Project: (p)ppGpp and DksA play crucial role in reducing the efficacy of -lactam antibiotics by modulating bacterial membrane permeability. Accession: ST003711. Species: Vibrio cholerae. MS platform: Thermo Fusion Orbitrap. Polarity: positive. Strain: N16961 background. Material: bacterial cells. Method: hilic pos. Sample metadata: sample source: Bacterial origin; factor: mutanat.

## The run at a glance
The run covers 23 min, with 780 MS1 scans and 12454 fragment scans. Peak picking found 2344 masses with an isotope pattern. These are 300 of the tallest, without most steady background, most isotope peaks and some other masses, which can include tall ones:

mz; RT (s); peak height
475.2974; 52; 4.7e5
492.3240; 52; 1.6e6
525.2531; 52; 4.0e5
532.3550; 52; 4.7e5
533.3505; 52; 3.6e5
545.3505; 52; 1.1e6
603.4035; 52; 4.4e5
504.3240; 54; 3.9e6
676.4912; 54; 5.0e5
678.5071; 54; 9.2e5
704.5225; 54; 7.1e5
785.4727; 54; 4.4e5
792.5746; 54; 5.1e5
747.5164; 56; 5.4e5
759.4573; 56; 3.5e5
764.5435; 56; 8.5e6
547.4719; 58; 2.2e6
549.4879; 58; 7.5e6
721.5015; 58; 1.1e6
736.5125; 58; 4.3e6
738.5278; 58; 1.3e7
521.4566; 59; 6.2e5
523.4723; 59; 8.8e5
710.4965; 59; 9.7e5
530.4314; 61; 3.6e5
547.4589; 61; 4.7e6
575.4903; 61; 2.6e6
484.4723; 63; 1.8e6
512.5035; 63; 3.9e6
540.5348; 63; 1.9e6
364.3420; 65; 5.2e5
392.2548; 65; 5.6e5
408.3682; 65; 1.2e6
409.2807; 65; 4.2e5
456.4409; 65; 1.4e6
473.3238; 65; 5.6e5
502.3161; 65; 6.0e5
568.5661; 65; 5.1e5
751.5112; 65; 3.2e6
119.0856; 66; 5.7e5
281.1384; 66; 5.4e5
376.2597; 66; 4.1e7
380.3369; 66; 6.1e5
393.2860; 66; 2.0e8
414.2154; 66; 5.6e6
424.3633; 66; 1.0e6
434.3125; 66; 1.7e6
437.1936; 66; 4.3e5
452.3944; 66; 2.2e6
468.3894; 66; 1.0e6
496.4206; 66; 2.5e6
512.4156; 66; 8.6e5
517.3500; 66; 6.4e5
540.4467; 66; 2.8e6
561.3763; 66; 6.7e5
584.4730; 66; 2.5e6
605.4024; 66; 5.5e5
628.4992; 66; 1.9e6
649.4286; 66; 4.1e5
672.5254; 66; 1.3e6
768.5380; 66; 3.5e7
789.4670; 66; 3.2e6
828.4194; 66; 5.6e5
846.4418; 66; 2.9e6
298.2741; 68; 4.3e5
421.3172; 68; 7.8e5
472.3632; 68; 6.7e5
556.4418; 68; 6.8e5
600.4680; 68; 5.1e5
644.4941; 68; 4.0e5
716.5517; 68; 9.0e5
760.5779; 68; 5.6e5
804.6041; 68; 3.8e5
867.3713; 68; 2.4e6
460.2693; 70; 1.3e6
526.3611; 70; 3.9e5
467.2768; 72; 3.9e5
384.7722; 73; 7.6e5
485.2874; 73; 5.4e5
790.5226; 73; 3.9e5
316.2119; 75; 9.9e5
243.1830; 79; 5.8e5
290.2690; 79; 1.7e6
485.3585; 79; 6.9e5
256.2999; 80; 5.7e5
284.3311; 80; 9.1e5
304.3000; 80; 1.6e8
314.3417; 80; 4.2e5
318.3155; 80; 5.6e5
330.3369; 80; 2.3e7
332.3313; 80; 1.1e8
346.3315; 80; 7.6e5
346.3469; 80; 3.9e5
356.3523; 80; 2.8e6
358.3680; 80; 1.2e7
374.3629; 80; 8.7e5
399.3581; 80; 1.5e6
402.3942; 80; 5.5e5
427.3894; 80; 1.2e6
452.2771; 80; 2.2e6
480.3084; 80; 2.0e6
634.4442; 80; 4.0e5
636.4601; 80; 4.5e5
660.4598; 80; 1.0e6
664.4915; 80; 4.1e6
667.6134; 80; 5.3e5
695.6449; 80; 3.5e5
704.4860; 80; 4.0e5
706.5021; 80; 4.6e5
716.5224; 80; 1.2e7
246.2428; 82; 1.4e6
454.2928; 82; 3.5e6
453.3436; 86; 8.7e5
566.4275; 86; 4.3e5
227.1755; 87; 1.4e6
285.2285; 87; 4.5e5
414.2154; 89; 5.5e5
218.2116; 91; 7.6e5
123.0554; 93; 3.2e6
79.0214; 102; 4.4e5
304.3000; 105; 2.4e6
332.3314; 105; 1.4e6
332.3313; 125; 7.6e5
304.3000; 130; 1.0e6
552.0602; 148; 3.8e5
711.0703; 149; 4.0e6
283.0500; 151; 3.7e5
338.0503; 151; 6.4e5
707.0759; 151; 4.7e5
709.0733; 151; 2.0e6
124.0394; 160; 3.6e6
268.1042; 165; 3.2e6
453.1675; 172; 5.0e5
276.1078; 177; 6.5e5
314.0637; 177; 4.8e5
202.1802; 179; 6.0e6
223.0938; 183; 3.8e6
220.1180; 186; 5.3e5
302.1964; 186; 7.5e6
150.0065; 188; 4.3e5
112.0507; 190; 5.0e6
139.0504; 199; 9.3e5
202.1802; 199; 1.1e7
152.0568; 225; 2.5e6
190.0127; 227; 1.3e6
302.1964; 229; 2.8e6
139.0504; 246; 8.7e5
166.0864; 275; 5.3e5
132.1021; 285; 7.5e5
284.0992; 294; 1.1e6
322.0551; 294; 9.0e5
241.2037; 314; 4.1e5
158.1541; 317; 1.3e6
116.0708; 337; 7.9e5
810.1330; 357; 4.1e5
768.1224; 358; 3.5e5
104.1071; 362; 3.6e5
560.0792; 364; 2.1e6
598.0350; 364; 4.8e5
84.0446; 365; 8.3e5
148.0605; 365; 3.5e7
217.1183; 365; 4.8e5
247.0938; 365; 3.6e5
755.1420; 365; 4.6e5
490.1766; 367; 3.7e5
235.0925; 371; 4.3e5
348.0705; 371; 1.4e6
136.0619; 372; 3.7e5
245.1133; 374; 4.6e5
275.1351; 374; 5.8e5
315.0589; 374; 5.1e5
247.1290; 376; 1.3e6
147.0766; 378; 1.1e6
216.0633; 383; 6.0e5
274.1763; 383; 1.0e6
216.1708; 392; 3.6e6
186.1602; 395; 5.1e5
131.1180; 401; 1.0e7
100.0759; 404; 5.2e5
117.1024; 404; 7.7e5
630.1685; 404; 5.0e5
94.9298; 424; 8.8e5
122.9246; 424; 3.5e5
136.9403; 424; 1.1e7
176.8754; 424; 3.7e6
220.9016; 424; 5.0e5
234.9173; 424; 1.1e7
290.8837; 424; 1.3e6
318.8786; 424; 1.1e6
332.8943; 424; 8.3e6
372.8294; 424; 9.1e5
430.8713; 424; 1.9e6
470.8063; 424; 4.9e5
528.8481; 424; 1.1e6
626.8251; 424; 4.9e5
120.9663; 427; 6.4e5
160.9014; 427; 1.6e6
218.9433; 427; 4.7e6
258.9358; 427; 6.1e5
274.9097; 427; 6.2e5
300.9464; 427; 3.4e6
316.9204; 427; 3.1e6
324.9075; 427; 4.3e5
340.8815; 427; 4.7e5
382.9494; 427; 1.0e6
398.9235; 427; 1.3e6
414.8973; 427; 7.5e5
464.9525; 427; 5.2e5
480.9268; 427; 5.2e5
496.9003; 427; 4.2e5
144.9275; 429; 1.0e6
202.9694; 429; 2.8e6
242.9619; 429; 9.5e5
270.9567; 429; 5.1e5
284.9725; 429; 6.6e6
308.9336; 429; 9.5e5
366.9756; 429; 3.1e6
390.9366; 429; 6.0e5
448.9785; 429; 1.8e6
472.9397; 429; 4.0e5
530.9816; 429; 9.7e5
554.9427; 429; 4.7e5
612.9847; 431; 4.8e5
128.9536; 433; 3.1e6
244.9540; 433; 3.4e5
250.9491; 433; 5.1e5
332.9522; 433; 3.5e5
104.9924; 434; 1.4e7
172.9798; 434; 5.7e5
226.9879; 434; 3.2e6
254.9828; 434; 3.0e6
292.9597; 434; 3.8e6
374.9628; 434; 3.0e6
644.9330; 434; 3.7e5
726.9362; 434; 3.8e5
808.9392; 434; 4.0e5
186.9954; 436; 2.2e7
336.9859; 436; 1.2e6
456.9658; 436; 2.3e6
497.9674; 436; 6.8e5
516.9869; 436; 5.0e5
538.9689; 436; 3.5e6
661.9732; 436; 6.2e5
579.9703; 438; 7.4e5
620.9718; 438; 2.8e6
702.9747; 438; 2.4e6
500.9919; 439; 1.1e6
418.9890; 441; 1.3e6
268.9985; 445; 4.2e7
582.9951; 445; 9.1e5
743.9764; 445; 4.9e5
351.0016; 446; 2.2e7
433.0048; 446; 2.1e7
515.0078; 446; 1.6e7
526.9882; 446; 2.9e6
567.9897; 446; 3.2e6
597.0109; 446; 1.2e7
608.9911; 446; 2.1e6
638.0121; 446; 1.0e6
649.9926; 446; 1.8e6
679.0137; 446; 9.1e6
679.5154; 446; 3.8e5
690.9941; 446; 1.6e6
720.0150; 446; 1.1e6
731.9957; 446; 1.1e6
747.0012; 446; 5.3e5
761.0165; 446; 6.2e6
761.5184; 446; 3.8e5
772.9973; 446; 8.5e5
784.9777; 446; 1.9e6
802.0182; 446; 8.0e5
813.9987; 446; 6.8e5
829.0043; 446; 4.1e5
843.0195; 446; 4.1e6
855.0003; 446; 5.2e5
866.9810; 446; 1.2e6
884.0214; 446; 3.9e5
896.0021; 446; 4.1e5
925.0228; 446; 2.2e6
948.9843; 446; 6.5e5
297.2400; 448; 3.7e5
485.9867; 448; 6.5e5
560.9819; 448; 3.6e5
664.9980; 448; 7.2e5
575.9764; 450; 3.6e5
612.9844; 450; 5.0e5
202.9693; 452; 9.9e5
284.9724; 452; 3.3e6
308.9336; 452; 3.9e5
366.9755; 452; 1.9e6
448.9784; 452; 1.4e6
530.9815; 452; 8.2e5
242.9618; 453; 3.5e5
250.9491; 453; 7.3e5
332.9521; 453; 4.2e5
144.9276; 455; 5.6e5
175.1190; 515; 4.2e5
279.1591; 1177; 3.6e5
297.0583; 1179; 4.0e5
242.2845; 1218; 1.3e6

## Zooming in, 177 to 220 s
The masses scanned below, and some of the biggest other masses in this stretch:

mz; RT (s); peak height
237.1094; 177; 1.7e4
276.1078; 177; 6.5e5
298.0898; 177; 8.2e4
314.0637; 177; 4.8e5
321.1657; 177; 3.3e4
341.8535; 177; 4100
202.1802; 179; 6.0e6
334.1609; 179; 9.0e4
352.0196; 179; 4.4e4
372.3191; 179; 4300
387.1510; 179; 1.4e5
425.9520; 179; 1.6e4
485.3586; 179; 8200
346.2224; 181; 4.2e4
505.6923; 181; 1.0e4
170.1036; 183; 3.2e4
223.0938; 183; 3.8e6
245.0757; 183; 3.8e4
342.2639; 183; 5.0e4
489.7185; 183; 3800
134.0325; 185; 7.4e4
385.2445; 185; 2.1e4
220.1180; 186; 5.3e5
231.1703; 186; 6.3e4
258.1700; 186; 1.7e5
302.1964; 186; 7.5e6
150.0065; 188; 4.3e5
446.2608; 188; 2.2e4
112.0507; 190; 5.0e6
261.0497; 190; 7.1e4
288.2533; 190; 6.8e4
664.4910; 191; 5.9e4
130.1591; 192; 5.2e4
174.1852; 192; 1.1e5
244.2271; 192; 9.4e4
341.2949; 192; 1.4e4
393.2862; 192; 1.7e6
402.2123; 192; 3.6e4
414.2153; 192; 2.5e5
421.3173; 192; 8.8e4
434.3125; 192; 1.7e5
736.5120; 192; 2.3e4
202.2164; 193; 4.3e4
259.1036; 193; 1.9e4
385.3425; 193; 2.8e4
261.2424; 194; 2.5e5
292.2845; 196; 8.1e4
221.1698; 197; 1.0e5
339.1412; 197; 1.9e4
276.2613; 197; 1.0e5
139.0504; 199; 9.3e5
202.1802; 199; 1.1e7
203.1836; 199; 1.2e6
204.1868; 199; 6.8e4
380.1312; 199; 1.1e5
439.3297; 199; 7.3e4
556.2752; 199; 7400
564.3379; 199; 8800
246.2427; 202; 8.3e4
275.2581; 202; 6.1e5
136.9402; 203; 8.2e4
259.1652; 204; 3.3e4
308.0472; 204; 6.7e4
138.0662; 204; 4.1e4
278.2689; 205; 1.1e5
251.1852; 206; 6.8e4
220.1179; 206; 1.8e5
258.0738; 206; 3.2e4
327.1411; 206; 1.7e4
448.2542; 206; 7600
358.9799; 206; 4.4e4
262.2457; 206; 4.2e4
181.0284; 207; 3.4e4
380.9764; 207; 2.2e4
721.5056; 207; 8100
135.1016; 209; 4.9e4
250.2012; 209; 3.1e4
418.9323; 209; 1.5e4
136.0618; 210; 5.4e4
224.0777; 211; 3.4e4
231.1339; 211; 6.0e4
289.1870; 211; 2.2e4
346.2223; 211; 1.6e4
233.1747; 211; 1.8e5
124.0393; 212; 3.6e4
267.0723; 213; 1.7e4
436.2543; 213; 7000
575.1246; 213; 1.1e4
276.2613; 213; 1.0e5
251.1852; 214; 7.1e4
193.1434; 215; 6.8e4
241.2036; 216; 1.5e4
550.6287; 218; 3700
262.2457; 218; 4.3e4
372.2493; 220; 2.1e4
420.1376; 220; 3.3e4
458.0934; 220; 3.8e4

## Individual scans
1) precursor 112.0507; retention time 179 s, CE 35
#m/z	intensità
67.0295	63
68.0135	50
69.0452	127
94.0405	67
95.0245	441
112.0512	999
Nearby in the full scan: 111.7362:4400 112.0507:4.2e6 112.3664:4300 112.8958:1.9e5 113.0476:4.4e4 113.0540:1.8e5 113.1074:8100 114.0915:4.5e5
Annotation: Cytosine, C4H5N3O, [M+H]+, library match (level 2). SMILES N=c1ccnc(O)[nH]1. (Diazines).
Fragment ions:
67.0295 C3H3N2+
68.0135 C3H2NO+
69.0452 C3H5N2+
94.0405 C4H4N3+
95.0245 C4H3N2O+
112.0512 C4H6N3O+ (precursor)

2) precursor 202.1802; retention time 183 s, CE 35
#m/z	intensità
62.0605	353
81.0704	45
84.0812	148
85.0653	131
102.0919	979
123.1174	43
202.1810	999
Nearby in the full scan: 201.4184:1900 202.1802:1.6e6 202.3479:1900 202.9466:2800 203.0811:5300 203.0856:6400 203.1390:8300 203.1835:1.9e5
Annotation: [M+H]+ of 4-Hydroxy-1-(2-hydroxyethyl)-2,2,6,6-tetramethylpiperidine (C11H23NO2); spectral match. CC1(C)CC(O)CC(C)(C)N1CCO.
Fragment ions:
62.0605 C2H8NO+
81.0704 C6H9+
84.0812 C5H10N+ tetrahydropyridinium (piperidine type)
85.0653 C5H9O+
102.0919 C5H12NO+
123.1174 C9H15+
202.1810 C11H24NO2+ (precursor)

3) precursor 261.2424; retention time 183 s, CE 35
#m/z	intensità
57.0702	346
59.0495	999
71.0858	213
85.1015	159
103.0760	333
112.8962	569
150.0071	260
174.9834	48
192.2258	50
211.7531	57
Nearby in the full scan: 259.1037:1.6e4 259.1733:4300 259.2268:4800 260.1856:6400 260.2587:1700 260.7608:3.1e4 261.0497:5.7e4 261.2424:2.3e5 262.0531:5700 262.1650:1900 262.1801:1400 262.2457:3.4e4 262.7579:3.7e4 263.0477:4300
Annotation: C15H33O3+; most likely C15H32O3 as [M+H]+. No structure assigned. Estimated probability 0.96. Class: Organooxygen compounds.
Fragment ions:
57.0702 C4H9+
59.0495 C3H7O+
71.0858 C5H11+
85.1015 C6H13+
103.0760 C5H11O2+
Candidates for C15H32O3 [M+H]+, with the chance of each:
1-[2-(2-methoxyethoxy)ethoxy]decane, CCCCCCCCCCOCCOCCOC: 0.45
not listed: 0.55

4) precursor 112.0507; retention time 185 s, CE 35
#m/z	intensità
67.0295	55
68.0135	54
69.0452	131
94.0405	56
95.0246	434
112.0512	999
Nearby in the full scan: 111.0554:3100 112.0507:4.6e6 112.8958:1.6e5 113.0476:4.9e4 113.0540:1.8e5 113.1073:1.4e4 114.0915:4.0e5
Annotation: Level 2: Cytosine | C4H5N3O | [M+H]+ | N=c1ccnc(O)[nH]1. Belongs to Diazines.
Fragment ions:
67.0295 C3H3N2+
68.0135 C3H2NO+
69.0452 C3H5N2+
94.0405 C4H4N3+
95.0246 C4H3N2O+
112.0512 C4H6N3O+ (precursor)

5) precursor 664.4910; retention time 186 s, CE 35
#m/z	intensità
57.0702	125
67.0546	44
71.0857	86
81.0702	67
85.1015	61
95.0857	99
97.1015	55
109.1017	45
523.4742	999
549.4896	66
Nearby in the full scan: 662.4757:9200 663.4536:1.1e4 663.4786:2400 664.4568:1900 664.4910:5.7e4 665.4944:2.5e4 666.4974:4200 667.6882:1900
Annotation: PE 30:0, C35H70NO8P, [M+H]+; phosphatidylethanolamine by its class-specific fragments.
Fragment ions:
57.0702 C4H9+
67.0546 C5H7+
71.0857 C5H11+
81.0702 C6H9+
85.1015 C6H13+
95.0857 C7H11+
97.1015 C7H13+
109.1017 C8H13+
523.4742 C33H63O4+

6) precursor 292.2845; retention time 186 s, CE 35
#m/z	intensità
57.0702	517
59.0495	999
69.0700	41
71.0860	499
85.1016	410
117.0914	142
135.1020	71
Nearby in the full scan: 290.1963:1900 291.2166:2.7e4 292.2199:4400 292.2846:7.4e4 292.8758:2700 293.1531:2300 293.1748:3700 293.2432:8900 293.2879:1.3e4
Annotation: C16H38NO3+; most likely C16H34O3 as [M+NH4]+. No structure assigned. Estimated probability 0.95.
Fragment ions:
57.0702 C4H9+
59.0495 C3H7O+
69.0700 C5H9+
71.0860 C5H11+
85.1016 C6H13+
117.0914 C6H13O2+
135.1020 C6H15O3+

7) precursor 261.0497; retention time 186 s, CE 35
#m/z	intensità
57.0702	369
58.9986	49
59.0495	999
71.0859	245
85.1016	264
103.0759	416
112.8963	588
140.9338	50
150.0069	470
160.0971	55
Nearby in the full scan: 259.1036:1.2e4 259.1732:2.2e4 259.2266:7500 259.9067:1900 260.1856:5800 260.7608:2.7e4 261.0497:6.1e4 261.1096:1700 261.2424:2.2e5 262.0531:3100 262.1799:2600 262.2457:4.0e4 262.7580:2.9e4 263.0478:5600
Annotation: Comes out with scan 1, and together they fit one molecule, C4H5N3O, as [M+H]+ there and [2M+K]+ here. That would make the ion C8H10KN6O2+.
Fragment ions:
57.0702 C4H9+
59.0495 C3H7O+
150.0069 C4H5KN3O+

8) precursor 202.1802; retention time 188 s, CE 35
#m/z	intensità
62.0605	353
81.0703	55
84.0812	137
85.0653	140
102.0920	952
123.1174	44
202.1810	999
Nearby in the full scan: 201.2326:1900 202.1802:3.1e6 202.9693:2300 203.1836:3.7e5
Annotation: Putatively 4-Hydroxy-1-(2-hydroxyethyl)-2,2,6,6-tetramethylpiperidine (C11H23NO2, [M+H]+): CC1(C)CC(O)CC(C)(C)N1CCO.
Fragment ions:
62.0605 C2H8NO+
81.0703 C6H9+
84.0812 C5H10N+ tetrahydropyridinium (piperidine type)
85.0653 C5H9O+
102.0920 C5H12NO+
123.1174 C9H15+
202.1810 C11H24NO2+ (precursor)

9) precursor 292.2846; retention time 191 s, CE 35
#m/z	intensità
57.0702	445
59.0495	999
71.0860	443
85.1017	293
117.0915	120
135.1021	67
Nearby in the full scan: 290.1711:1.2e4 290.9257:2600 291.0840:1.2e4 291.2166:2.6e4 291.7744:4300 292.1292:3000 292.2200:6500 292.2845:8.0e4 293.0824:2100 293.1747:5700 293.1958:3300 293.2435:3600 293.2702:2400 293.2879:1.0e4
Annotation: C16H38NO3+; most likely C16H34O3 as [M+NH4]+. No structure assigned. Estimated probability 0.95.
Fragment ions:
57.0702 C4H9+
59.0495 C3H7O+
71.0860 C5H11+
85.1017 C6H13+
117.0915 C6H13O2+
135.1021 C6H15O3+

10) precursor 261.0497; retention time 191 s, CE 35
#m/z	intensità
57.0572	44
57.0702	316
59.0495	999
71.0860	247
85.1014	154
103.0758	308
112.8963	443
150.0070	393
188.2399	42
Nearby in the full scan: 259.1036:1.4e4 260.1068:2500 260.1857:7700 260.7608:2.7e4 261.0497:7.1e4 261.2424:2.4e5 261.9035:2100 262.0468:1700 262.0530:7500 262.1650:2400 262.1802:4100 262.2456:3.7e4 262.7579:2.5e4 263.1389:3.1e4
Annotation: Appears at about the same time as scan 1, and together they fit one molecule, C4H5N3O, as [M+H]+ there and [2M+K]+ here. So this ion is probably C8H10KN6O2+.
Fragment ions:
57.0702 C4H9+
59.0495 C3H7O+
150.0070 C4H5KN3O+

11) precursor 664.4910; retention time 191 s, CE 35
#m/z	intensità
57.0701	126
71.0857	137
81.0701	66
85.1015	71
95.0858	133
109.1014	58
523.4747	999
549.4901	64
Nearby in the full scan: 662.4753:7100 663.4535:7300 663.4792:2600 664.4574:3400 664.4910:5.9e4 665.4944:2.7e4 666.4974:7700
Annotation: Level 3: PE 30:0 | C35H70NO8P | [M+H]+. Only the total of carbons and double bonds is known.
Fragment ions:
57.0701 C4H9+
71.0857 C5H11+
81.0701 C6H9+
85.1015 C6H13+
95.0858 C7H11+
109.1014 C8H13+
523.4747 C33H63O4+

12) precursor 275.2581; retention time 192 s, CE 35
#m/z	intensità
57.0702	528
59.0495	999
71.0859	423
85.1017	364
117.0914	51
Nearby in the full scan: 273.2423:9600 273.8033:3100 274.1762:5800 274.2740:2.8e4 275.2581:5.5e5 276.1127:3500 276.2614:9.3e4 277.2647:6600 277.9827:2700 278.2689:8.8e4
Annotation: C16H35O3+; most likely C16H34O3 as [M+H]+. No structure assigned. Estimated probability 0.99.
Fragment ions:
57.0702 C4H9+
59.0495 C3H7O+
71.0859 C5H11+
85.1017 C6H13+
117.0914 C6H13O2+
Candidates for C16H34O3 [M+H]+, with the chance of each:
1-(1-decoxypropan-2-yloxy)propan-2-ol, CCCCCCCCCCOCC(C)OCC(C)O: 0.11
CC(C)CCCC(C)CCOCC(C)OCC(C)O (in silico): 0.08
not listed: 0.81

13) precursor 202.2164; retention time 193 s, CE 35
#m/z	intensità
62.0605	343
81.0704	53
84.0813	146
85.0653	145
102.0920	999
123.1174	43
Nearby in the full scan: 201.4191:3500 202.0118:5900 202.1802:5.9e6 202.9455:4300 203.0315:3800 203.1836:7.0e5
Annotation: Ion formula probably C12H28NO+. Estimated probability 0.82. The spectrum may be mixed.
Fragment ions:
62.0605 C2H8NO+
81.0704 C6H9+
84.0813 C5H10N+
85.0653 C5H9O+
102.0920 C5H12NO+

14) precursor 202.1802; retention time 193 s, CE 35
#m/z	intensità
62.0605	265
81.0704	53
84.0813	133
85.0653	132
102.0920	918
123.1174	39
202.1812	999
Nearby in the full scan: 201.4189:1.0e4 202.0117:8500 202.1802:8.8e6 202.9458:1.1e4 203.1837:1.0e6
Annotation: [M+H]+ of 4-Hydroxy-1-(2-hydroxyethyl)-2,2,6,6-tetramethylpiperidine (C11H23NO2); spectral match. CC1(C)CC(O)CC(C)(C)N1CCO.
Fragment ions:
62.0605 C2H8NO+
81.0704 C6H9+
84.0813 C5H10N+ tetrahydropyridinium (piperidine type)
85.0653 C5H9O+
102.0920 C5H12NO+
123.1174 C9H15+
202.1812 C11H24NO2+ (precursor)

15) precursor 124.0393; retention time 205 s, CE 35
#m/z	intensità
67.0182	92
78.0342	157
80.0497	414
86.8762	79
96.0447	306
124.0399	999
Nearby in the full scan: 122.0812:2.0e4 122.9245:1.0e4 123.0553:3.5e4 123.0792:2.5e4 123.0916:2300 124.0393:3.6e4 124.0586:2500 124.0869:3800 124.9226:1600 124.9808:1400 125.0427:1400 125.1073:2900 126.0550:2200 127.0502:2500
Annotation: Tentatively nicotinic acid, O=C(O)c1cccnc1 or a related isomer (C6H5NO2, [M+H]+). Estimated probability 0.53.
Fragment ions:
67.0182 C4H3O+
78.0342 C5H4N+
80.0497 C5H6N+
96.0447 C5H6NO+
124.0399 C6H6NO2+ (precursor)
Candidates for C6H5NO2 [M+H]+, with the chance of each:
nicotinic acid, O=C(O)c1cccnc1: 0.49
Isonicotinic acid, O=C(O)c1ccncc1: 0.14
not listed: 0.37

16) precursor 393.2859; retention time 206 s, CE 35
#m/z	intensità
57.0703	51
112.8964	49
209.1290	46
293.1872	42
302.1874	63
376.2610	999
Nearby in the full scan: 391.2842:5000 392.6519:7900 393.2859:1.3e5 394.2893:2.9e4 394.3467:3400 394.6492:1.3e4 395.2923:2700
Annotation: Tentatively CC(C)(C)C(=O)Nc1cc(NC(=O)C(C)(C)C)cc(NC(=O)C(C)(C)C)c1 or a related isomer (C21H33N3O3, [M+NH4]+). Estimated probability 0.51. Class: Benzene and substituted derivatives.
Fragment ions:
57.0703 C4H9+
209.1290 C11H17N2O2+
293.1872 C16H25N2O3+
376.2610 C21H34N3O3+
Candidates for C21H33N3O3 [M+NH4]+, with the chance of each:
CC(C)(C)C(=O)Nc1cc(NC(=O)C(C)(C)C)cc(NC(=O)C(C)(C)C)c1: 0.36
not listed: 0.64

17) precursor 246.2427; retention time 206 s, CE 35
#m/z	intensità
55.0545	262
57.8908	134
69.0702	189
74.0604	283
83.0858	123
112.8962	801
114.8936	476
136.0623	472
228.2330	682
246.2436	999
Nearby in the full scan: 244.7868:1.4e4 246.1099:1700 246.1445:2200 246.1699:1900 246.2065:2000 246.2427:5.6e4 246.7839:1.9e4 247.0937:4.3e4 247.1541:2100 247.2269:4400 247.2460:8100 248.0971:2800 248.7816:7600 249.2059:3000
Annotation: C14H32NO2+; most likely C14H31NO2 as [M+H]+. No structure assigned.

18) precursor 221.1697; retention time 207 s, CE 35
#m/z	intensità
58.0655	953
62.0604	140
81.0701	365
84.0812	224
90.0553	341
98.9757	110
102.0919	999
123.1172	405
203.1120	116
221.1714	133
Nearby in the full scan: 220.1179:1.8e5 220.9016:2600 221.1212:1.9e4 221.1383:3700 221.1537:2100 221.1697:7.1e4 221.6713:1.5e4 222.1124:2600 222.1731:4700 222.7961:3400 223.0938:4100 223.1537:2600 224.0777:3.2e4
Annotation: No confident formula. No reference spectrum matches.

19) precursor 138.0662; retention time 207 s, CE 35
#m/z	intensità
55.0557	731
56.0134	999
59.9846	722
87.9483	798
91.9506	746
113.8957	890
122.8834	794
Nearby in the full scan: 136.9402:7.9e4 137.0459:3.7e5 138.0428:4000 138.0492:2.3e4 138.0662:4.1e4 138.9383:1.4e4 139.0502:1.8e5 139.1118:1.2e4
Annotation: The ion is C6H8N3O+. This scan alone may not settle the call. Some main peaks are unassigned, so the spectrum may be mixed.

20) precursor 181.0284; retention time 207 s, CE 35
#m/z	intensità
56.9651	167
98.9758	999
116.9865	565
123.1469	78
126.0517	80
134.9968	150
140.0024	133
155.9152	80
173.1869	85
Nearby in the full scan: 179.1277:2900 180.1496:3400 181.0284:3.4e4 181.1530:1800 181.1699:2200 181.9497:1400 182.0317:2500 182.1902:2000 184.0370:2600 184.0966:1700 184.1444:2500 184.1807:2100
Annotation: Reads as inorganic or metal-containing ion. Estimated probability 0.80.

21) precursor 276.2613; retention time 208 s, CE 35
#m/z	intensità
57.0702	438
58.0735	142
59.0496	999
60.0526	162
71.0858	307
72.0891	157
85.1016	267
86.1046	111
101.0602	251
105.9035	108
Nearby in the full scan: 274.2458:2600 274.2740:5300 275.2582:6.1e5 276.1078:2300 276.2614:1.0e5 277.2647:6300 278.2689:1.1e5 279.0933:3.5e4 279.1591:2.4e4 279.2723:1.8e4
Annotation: C16H35O3+; most likely C16H34O3 as [M+H]+. No structure assigned. The selected precursor is its M+1 isotope peak. Estimated probability 0.90.

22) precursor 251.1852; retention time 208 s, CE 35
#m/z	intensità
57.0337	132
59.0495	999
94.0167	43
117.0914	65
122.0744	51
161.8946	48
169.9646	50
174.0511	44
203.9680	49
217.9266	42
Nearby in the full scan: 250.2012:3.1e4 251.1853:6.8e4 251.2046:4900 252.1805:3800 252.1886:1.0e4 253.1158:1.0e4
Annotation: Tentatively Tetrapropylene glycol, CC(O)COC(C)COC(C)COC(C)CO or a related isomer (C12H26O5, [M+H]+). Estimated probability 0.51. Class: Organooxygen compounds.
Fragment ions:
57.0337 C3H5O+
59.0495 C3H7O+
117.0914 C6H13O2+
Candidates for C12H26O5 [M+H]+, with the chance of each:
Tetrapropylene glycol, CC(O)COC(C)COC(C)COC(C)CO: 0.38
CC(O)COCC(C)OC(C)COCC(C)O: 0.07
1-[2-[2-(2-hydroxypropoxy)propoxy]propoxy]propan-2-ol, CC(O)COCC(C)OCC(C)OCC(C)O: 0.06
3-[3-[3-(3-hydroxypropoxy)propoxy]propoxy]propan-1-ol, OCCCOCCCOCCCOCCCO: 0.04
not listed: 0.45

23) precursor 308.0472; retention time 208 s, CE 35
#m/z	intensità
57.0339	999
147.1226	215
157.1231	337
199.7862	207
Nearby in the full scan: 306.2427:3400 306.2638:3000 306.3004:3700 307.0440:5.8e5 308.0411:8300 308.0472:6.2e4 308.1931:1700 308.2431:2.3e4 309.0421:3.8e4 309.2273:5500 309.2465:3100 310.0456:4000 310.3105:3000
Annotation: Tentatively Inosine, O=c1nc[nH]c2c1ncn2C1OC(CO)C(O)C1O or a related isomer (C10H12N4O5, [M+K]+). The selected precursor is its M+1 isotope peak. Estimated probability 0.66.

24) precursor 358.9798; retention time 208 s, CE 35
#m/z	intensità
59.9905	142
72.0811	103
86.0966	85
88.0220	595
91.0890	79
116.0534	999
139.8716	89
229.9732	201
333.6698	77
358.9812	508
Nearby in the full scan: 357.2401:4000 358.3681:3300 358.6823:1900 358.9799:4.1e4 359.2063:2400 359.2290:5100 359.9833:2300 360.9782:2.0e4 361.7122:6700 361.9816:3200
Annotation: Likely aluminium adduct ion: AlC15H8O7S+. Estimated probability 0.62.

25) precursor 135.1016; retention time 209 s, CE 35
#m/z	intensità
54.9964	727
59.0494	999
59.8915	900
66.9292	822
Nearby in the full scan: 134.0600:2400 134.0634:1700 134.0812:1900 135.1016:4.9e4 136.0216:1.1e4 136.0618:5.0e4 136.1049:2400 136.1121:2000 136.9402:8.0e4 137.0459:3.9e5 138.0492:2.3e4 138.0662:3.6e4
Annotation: C6H15O3+; most likely C6H14O3 as [M+H]+. No structure assigned. Some main peaks are unassigned, so the spectrum may be mixed.

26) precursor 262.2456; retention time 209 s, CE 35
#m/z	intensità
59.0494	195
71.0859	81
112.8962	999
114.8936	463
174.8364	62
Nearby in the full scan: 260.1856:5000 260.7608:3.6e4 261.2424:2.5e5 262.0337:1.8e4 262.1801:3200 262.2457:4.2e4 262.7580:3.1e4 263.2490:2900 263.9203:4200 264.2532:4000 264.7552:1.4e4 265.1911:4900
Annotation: The ion is C15H33O3+. The selected precursor is its M+1 isotope peak. The spectrum may be mixed.

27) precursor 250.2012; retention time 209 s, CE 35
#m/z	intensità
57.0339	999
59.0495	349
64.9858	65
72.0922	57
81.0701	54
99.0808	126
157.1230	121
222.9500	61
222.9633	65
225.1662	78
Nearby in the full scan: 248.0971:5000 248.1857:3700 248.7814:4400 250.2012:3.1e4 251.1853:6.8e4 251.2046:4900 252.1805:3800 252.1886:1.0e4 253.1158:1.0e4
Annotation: Ion formula probably C12H28NO4+. Estimated probability 0.67.
Fragment ions:
57.0339 C3H5O+
59.0495 C3H7O+
81.0701 C6H9+
99.0808 C6H11O+
157.1230 C9H17O2+
Candidates for C12H24O4 [M+NH4]+, with the chance of each:
C=CCOCC(C)OCC(C)OCC(C)O: 0.31
2-[2-(2-prop-2-enoxypropoxy)propoxy]propan-1-ol, C=CCOC(C)COC(C)COC(C)CO: 0.05
not listed: 0.64

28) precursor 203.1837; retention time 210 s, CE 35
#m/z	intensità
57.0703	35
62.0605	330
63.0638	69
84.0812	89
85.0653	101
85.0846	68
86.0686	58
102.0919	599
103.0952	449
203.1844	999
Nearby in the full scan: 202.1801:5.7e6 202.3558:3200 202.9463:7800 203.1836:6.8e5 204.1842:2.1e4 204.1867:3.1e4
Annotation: The ion is C11H24NO2+. Estimated probability 0.98. Class: Piperidines. The selected precursor is its M+1 isotope peak.

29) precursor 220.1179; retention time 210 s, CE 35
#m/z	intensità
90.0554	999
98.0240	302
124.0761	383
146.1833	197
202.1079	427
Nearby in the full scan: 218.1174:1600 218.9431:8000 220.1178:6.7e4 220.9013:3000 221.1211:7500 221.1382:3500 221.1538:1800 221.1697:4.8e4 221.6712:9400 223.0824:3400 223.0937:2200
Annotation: Tentatively pantothenic acid, CC(C)(CO)C(O)C(=O)NCCC(=O)O (C9H17NO5, [M+H]+). Estimated probability 0.57.
Fragment ions:
90.0554 C3H8NO2+
98.0240 C4H4NO2+
124.0761 C7H10NO+
202.1079 C9H16NO4+
Candidates for C9H17NO5 [M+H]+, with the chance of each:
pantothenic acid, CC(C)(CO)C(O)C(=O)NCCC(=O)O: 0.57
not listed: 0.43

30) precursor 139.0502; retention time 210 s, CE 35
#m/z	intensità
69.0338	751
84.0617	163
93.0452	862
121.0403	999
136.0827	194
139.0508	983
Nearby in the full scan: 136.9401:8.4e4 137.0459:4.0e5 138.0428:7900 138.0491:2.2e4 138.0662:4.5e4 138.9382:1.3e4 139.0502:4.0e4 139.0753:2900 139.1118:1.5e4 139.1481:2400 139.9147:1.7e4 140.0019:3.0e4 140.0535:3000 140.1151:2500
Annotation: Tentatively Urocanic acid, O=C(O)C=Cc1cnc[nH]1 or a related isomer (C6H6N2O2, [M+H]+). Estimated probability 0.53.
Fragment ions:
69.0338 C4H5O+
93.0452 C5H5N2+
121.0403 C6H5N2O+
139.0508 C6H7N2O2+ (precursor)
Candidates for C6H6N2O2 [M+H]+, with the chance of each:
Urocanic acid, O=C(O)C=Cc1cnc[nH]1: 0.49
2-aminonicotinic acid, Nc1ncccc1C(=O)O: 0.07
4-aminonicotinic acid, Nc1ccncc1C(=O)O: 0.06
not listed: 0.38

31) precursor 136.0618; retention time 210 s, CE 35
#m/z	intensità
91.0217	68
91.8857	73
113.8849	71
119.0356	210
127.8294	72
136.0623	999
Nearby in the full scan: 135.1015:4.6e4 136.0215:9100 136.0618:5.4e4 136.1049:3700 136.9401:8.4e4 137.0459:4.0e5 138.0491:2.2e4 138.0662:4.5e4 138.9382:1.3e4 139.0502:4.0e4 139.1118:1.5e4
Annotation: The ion is C5H6N5+.

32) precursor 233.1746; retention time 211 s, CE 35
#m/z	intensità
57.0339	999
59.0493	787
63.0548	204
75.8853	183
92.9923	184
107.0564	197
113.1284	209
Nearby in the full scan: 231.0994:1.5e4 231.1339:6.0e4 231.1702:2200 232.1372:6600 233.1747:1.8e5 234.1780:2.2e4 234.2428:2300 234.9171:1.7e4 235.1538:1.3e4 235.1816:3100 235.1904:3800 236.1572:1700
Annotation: Ion formula probably C12H25O4+. Estimated probability 0.88.
Fragment ions:
57.0339 C3H5O+
59.0493 C3H7O+

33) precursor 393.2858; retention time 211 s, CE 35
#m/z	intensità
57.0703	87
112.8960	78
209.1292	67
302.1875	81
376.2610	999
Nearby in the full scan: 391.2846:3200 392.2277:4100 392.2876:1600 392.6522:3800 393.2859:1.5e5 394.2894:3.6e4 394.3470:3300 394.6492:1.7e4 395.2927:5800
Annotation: Tentatively CC(C)(C)C(=O)Nc1cc(NC(=O)C(C)(C)C)cc(NC(=O)C(C)(C)C)c1 or a related isomer (C21H33N3O3, [M+NH4]+). Estimated probability 0.51. Class: Benzene and substituted derivatives.
Fragment ions:
57.0703 C4H9+
209.1292 C11H17N2O2+
376.2610 C21H34N3O3+
Candidates for C21H33N3O3 [M+NH4]+, with the chance of each:
CC(C)(C)C(=O)Nc1cc(NC(=O)C(C)(C)C)cc(NC(=O)C(C)(C)C)c1: 0.36
not listed: 0.64

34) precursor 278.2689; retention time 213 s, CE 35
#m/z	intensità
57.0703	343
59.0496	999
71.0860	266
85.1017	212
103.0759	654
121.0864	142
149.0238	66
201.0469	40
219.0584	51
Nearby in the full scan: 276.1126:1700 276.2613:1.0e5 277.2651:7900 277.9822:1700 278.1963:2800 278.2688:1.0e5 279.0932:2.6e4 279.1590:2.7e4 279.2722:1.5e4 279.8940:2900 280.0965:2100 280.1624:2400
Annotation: Tentatively 1-[2-(2-methoxyethoxy)ethoxy]decane, CCCCCCCCCCOCCOCCOC or a related isomer (C15H32O3, [M+NH4]+). Estimated probability 0.52. Class: Organooxygen compounds.
Fragment ions:
57.0703 C4H9+
59.0496 C3H7O+
71.0860 C5H11+
85.1017 C6H13+
103.0759 C5H11O2+
121.0864 C5H13O3+

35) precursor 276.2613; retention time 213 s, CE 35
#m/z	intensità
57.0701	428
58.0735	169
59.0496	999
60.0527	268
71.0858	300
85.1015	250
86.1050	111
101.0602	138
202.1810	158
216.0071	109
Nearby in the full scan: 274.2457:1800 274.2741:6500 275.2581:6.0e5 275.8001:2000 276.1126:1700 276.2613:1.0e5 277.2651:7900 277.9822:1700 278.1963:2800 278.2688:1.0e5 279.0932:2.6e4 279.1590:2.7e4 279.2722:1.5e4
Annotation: C16H35O3+; most likely C16H34O3 as [M+H]+. No structure assigned. The selected precursor is its M+1 isotope peak. Estimated probability 0.88.

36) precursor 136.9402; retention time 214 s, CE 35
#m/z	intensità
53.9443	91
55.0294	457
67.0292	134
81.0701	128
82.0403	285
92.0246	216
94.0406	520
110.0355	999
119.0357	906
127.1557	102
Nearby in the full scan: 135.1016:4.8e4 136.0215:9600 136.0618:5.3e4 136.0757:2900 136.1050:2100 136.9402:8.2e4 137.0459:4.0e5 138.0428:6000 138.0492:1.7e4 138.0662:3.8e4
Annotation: No confident formula. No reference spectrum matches. The spectrum may be mixed.

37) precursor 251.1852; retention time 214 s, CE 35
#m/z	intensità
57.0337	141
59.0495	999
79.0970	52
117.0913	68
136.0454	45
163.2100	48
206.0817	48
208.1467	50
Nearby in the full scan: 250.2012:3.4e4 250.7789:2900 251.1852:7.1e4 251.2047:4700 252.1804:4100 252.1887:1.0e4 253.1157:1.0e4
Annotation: Tentatively Tetrapropylene glycol, CC(O)COC(C)COC(C)COC(C)CO or a related isomer (C12H26O5, [M+H]+). Estimated probability 0.51. Class: Organooxygen compounds.
Fragment ions:
57.0337 C3H5O+
59.0495 C3H7O+
117.0913 C6H13O2+
Candidates for C12H26O5 [M+H]+, with the chance of each:
Tetrapropylene glycol, CC(O)COC(C)COC(C)COC(C)CO: 0.38
CC(O)COCC(C)OC(C)COCC(C)O: 0.07
1-[2-[2-(2-hydroxypropoxy)propoxy]propoxy]propan-2-ol, CC(O)COCC(C)OCC(C)OCC(C)O: 0.06
3-[3-[3-(3-hydroxypropoxy)propoxy]propoxy]propan-1-ol, OCCCOCCCOCCCOCCCO: 0.04
not listed: 0.45

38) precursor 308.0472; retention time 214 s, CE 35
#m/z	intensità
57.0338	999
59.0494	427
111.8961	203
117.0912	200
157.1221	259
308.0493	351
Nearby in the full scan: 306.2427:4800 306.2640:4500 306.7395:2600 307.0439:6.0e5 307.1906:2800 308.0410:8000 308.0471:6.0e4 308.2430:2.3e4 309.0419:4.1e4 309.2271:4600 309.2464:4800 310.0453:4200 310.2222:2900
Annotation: Tentatively Inosine, O=c1nc[nH]c2c1ncn2C1OC(CO)C(O)C1O or a related isomer (C10H12N4O5, [M+K]+). The selected precursor is its M+1 isotope peak. Estimated probability 0.58.

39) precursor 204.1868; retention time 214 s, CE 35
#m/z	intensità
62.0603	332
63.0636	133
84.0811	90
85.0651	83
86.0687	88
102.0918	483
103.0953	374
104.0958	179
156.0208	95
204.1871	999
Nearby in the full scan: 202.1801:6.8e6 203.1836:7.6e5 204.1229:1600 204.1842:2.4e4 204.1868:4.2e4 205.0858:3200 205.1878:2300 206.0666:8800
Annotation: Ion formula probably C11H24NO2+. The selected precursor is its M+2 isotope peak.

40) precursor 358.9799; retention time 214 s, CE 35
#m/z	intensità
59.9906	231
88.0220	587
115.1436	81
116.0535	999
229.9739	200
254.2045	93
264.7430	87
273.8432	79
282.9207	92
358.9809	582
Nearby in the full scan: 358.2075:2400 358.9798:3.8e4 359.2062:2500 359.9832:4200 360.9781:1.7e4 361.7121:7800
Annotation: Likely aluminium adduct ion: AlC15H8O7S+. Estimated probability 0.62.

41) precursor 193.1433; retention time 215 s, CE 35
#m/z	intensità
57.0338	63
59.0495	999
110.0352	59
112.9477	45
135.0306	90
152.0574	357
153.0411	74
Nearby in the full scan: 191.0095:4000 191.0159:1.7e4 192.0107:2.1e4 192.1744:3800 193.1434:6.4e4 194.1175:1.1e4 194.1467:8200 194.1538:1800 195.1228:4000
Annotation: C9H21O4+; most likely C9H20O4 as [M+H]+. No structure assigned. Estimated probability 0.83. Class: Organooxygen compounds.
Fragment ions:
57.0338 C3H5O+
59.0495 C3H7O+
Candidates for C9H20O4 [M+H]+, with the chance of each:
2-[2-(2-hydroxypropoxy)propoxy]propan-1-ol, CC(O)COC(C)COC(C)CO: 0.09
1-[2-(2-hydroxypropoxy)propoxy]propan-2-ol, CC(O)COCC(C)OCC(C)O: 0.04
not listed: 0.87

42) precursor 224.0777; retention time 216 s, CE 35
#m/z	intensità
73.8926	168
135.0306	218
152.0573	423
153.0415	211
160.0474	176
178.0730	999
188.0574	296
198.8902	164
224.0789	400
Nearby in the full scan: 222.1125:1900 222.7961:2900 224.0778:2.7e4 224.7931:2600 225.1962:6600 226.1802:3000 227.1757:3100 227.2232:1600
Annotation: C8H10N5O3+; most likely C8H9N5O3 as [M+H]+. No structure assigned. Estimated probability 0.95. Class: Imidazopyrimidines.
Fragment ions:
135.0306 C5H3N4O+
152.0573 C5H6N5O+
153.0415 C5H5N4O2+
178.0730 C7H8N5O+
188.0574 C8H6N5O+
224.0789 C8H10N5O3+ (precursor)
Candidates for C8H9N5O3 [M+H]+, with the chance of each:
CC(O)C(=O)Nc1nc2nc[nH]c2c(=O)[nH]1 (in silico): 0.09
N2-Carboxyethyl-guanine, O=C(O)CCNc1nc2nc[nH]c2c(=O)[nH]1: 0.06
not listed: 0.85

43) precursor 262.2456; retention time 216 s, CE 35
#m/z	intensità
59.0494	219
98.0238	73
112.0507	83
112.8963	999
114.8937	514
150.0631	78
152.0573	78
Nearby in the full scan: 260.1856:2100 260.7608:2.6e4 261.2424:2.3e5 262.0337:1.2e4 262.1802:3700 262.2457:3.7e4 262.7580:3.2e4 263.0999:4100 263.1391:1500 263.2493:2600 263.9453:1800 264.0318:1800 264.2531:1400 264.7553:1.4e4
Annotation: The ion is C15H33O3+. The selected precursor is its M+1 isotope peak. The spectrum may be mixed.

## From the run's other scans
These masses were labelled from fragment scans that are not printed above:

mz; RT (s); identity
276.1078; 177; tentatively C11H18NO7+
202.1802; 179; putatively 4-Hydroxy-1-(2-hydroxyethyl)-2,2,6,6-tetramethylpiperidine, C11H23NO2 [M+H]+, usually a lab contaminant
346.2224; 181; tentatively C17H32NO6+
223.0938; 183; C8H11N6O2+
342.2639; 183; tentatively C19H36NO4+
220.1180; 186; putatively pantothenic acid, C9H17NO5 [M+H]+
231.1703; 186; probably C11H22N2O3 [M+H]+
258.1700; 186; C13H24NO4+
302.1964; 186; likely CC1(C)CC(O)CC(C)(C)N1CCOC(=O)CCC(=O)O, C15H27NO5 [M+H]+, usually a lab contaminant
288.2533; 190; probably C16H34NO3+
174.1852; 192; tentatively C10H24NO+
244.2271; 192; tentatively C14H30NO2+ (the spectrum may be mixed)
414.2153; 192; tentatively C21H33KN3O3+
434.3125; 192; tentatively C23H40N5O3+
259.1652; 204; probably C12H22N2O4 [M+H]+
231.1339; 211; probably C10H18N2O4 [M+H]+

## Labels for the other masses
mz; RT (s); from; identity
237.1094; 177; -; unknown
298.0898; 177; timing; probably [M+Na]+ of the molecule that gives 276.1078 (tentatively C11H17NO7)
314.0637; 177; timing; probably [M+K]+ of the molecule that gives 276.1078 (tentatively C11H17NO7)
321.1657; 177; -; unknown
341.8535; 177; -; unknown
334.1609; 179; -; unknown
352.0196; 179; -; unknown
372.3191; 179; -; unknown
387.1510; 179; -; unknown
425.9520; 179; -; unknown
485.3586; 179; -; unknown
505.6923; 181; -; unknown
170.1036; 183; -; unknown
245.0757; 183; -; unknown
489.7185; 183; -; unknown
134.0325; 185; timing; probably [M+Na]+ of the molecule that gives 112.0507 (putatively Cytosine)
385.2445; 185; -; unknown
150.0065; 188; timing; probably [M+K]+ of the molecule that gives 112.0507 (putatively Cytosine)
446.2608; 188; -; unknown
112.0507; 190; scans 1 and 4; putatively Cytosine, C4H5N3O [M+H]+
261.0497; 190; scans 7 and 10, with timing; probably [2M+K]+ of the molecule that gives 112.0507 (putatively Cytosine)
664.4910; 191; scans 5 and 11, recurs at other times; PE 30:0, C35H70NO8P [M+H]+ (perhaps background, or a peak's tail)
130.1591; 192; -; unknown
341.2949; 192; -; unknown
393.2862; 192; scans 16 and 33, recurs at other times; tentatively CC(C)(C)C(=O)Nc1cc(NC(=O)C(C)(C)C)cc(NC(=O)C(C)(C)C)c1 or an isomer, C21H33N3O3 [M+NH4]+, usually a lab contaminant (perhaps background, or a peak's tail)
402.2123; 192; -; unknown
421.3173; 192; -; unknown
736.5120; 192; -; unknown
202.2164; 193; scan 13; tentatively C12H28NO+ (the spectrum may be mixed)
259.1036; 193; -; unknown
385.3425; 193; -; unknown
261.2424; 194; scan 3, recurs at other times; probably C15H32O3 [M+H]+ (perhaps background, or a peak's tail)
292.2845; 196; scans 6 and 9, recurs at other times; probably C16H34O3 [M+NH4]+ (perhaps background, or a peak's tail)
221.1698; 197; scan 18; unknown
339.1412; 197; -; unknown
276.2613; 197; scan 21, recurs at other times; perhaps an isotope peak of C16H35O3+ (perhaps background, or a peak's tail)
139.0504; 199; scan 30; tentatively Urocanic acid or an isomer, C6H6N2O2 [M+H]+
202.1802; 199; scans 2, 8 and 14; putatively 4-Hydroxy-1-(2-hydroxyethyl)-2,2,6,6-tetramethylpiperidine, C11H23NO2 [M+H]+, usually a lab contaminant
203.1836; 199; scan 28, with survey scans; probably an isotope peak of 202.1802
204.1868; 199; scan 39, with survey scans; probably an isotope peak of 202.1802
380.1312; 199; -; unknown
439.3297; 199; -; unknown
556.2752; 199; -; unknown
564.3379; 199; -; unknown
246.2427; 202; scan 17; probably C14H31NO2 [M+H]+
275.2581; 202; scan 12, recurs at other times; probably C16H34O3 [M+H]+ (perhaps background, or a peak's tail)
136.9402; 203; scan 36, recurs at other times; unknown (perhaps background, or a peak's tail)
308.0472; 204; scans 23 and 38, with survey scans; probably an isotope peak of 307.0439
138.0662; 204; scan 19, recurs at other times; probably C6H8N3O+ (the spectrum may be mixed) (perhaps background, or a peak's tail)
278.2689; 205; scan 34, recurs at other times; tentatively 1-[2-(2-methoxyethoxy)ethoxy]decane or an isomer, C15H32O3 [M+NH4]+, usually a lab contaminant (perhaps background, or a peak's tail)
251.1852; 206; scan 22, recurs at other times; tentatively Tetrapropylene glycol or an isomer, C12H26O5 [M+H]+, usually a lab contaminant (perhaps background, or a peak's tail)
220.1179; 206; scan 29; tentatively pantothenic acid, C9H17NO5 [M+H]+
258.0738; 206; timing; probably [M+K]+ of the molecule that gives 220.1179 (tentatively pantothenic acid)
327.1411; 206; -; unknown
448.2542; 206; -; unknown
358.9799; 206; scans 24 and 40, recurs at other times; probably an aluminium adduct ion (perhaps background, or a peak's tail)
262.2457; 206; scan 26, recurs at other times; perhaps an isotope peak of C15H33O3+ (perhaps background, or a peak's tail)
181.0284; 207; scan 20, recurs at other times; probably an inorganic or metal-containing ion (perhaps background, or a peak's tail)
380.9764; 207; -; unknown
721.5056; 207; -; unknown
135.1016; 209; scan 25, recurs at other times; probably C6H14O3 [M+H]+ (the spectrum may be mixed) (perhaps background, or a peak's tail)
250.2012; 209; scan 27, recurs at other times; tentatively C12H28NO4+ (perhaps background, or a peak's tail)
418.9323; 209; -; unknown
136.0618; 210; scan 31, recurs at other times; probably C5H6N5+ (perhaps background, or a peak's tail)
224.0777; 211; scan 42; probably C8H9N5O3 [M+H]+
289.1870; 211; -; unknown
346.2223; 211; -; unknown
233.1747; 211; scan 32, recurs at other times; tentatively C12H25O4+ (perhaps background, or a peak's tail)
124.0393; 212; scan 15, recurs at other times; tentatively nicotinic acid or an isomer, C6H5NO2 [M+H]+ (perhaps background, or a peak's tail)
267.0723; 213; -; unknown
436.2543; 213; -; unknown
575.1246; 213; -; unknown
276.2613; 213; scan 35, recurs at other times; perhaps an isotope peak of C16H35O3+ (perhaps background, or a peak's tail)
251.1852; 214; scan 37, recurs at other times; tentatively Tetrapropylene glycol or an isomer, C12H26O5 [M+H]+, usually a lab contaminant (perhaps background, or a peak's tail)
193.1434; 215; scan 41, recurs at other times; probably C9H20O4 [M+H]+ (perhaps background, or a peak's tail)
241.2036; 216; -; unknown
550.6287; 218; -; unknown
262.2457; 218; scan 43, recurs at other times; perhaps an isotope peak of C15H33O3+ (perhaps background, or a peak's tail)
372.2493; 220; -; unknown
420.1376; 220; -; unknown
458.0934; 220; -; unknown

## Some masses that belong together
- At 177 s, 3 masses probably come from one molecule, C11H17NO7: 276.1078 [M+H]+, 298.0898 [M+Na]+ and 314.0637 [M+K]+.
- At 190 s, 4 masses probably come from one molecule, putatively Cytosine (C4H5N3O): 112.0507 [M+H]+, 134.0325 [M+Na]+, 150.0065 [M+K]+ and 261.0497 [2M+K]+.
- At 206 s, 2 masses probably come from one molecule, tentatively pantothenic acid (C9H17NO5): 220.1179 [M+H]+ and 258.0738 [M+K]+.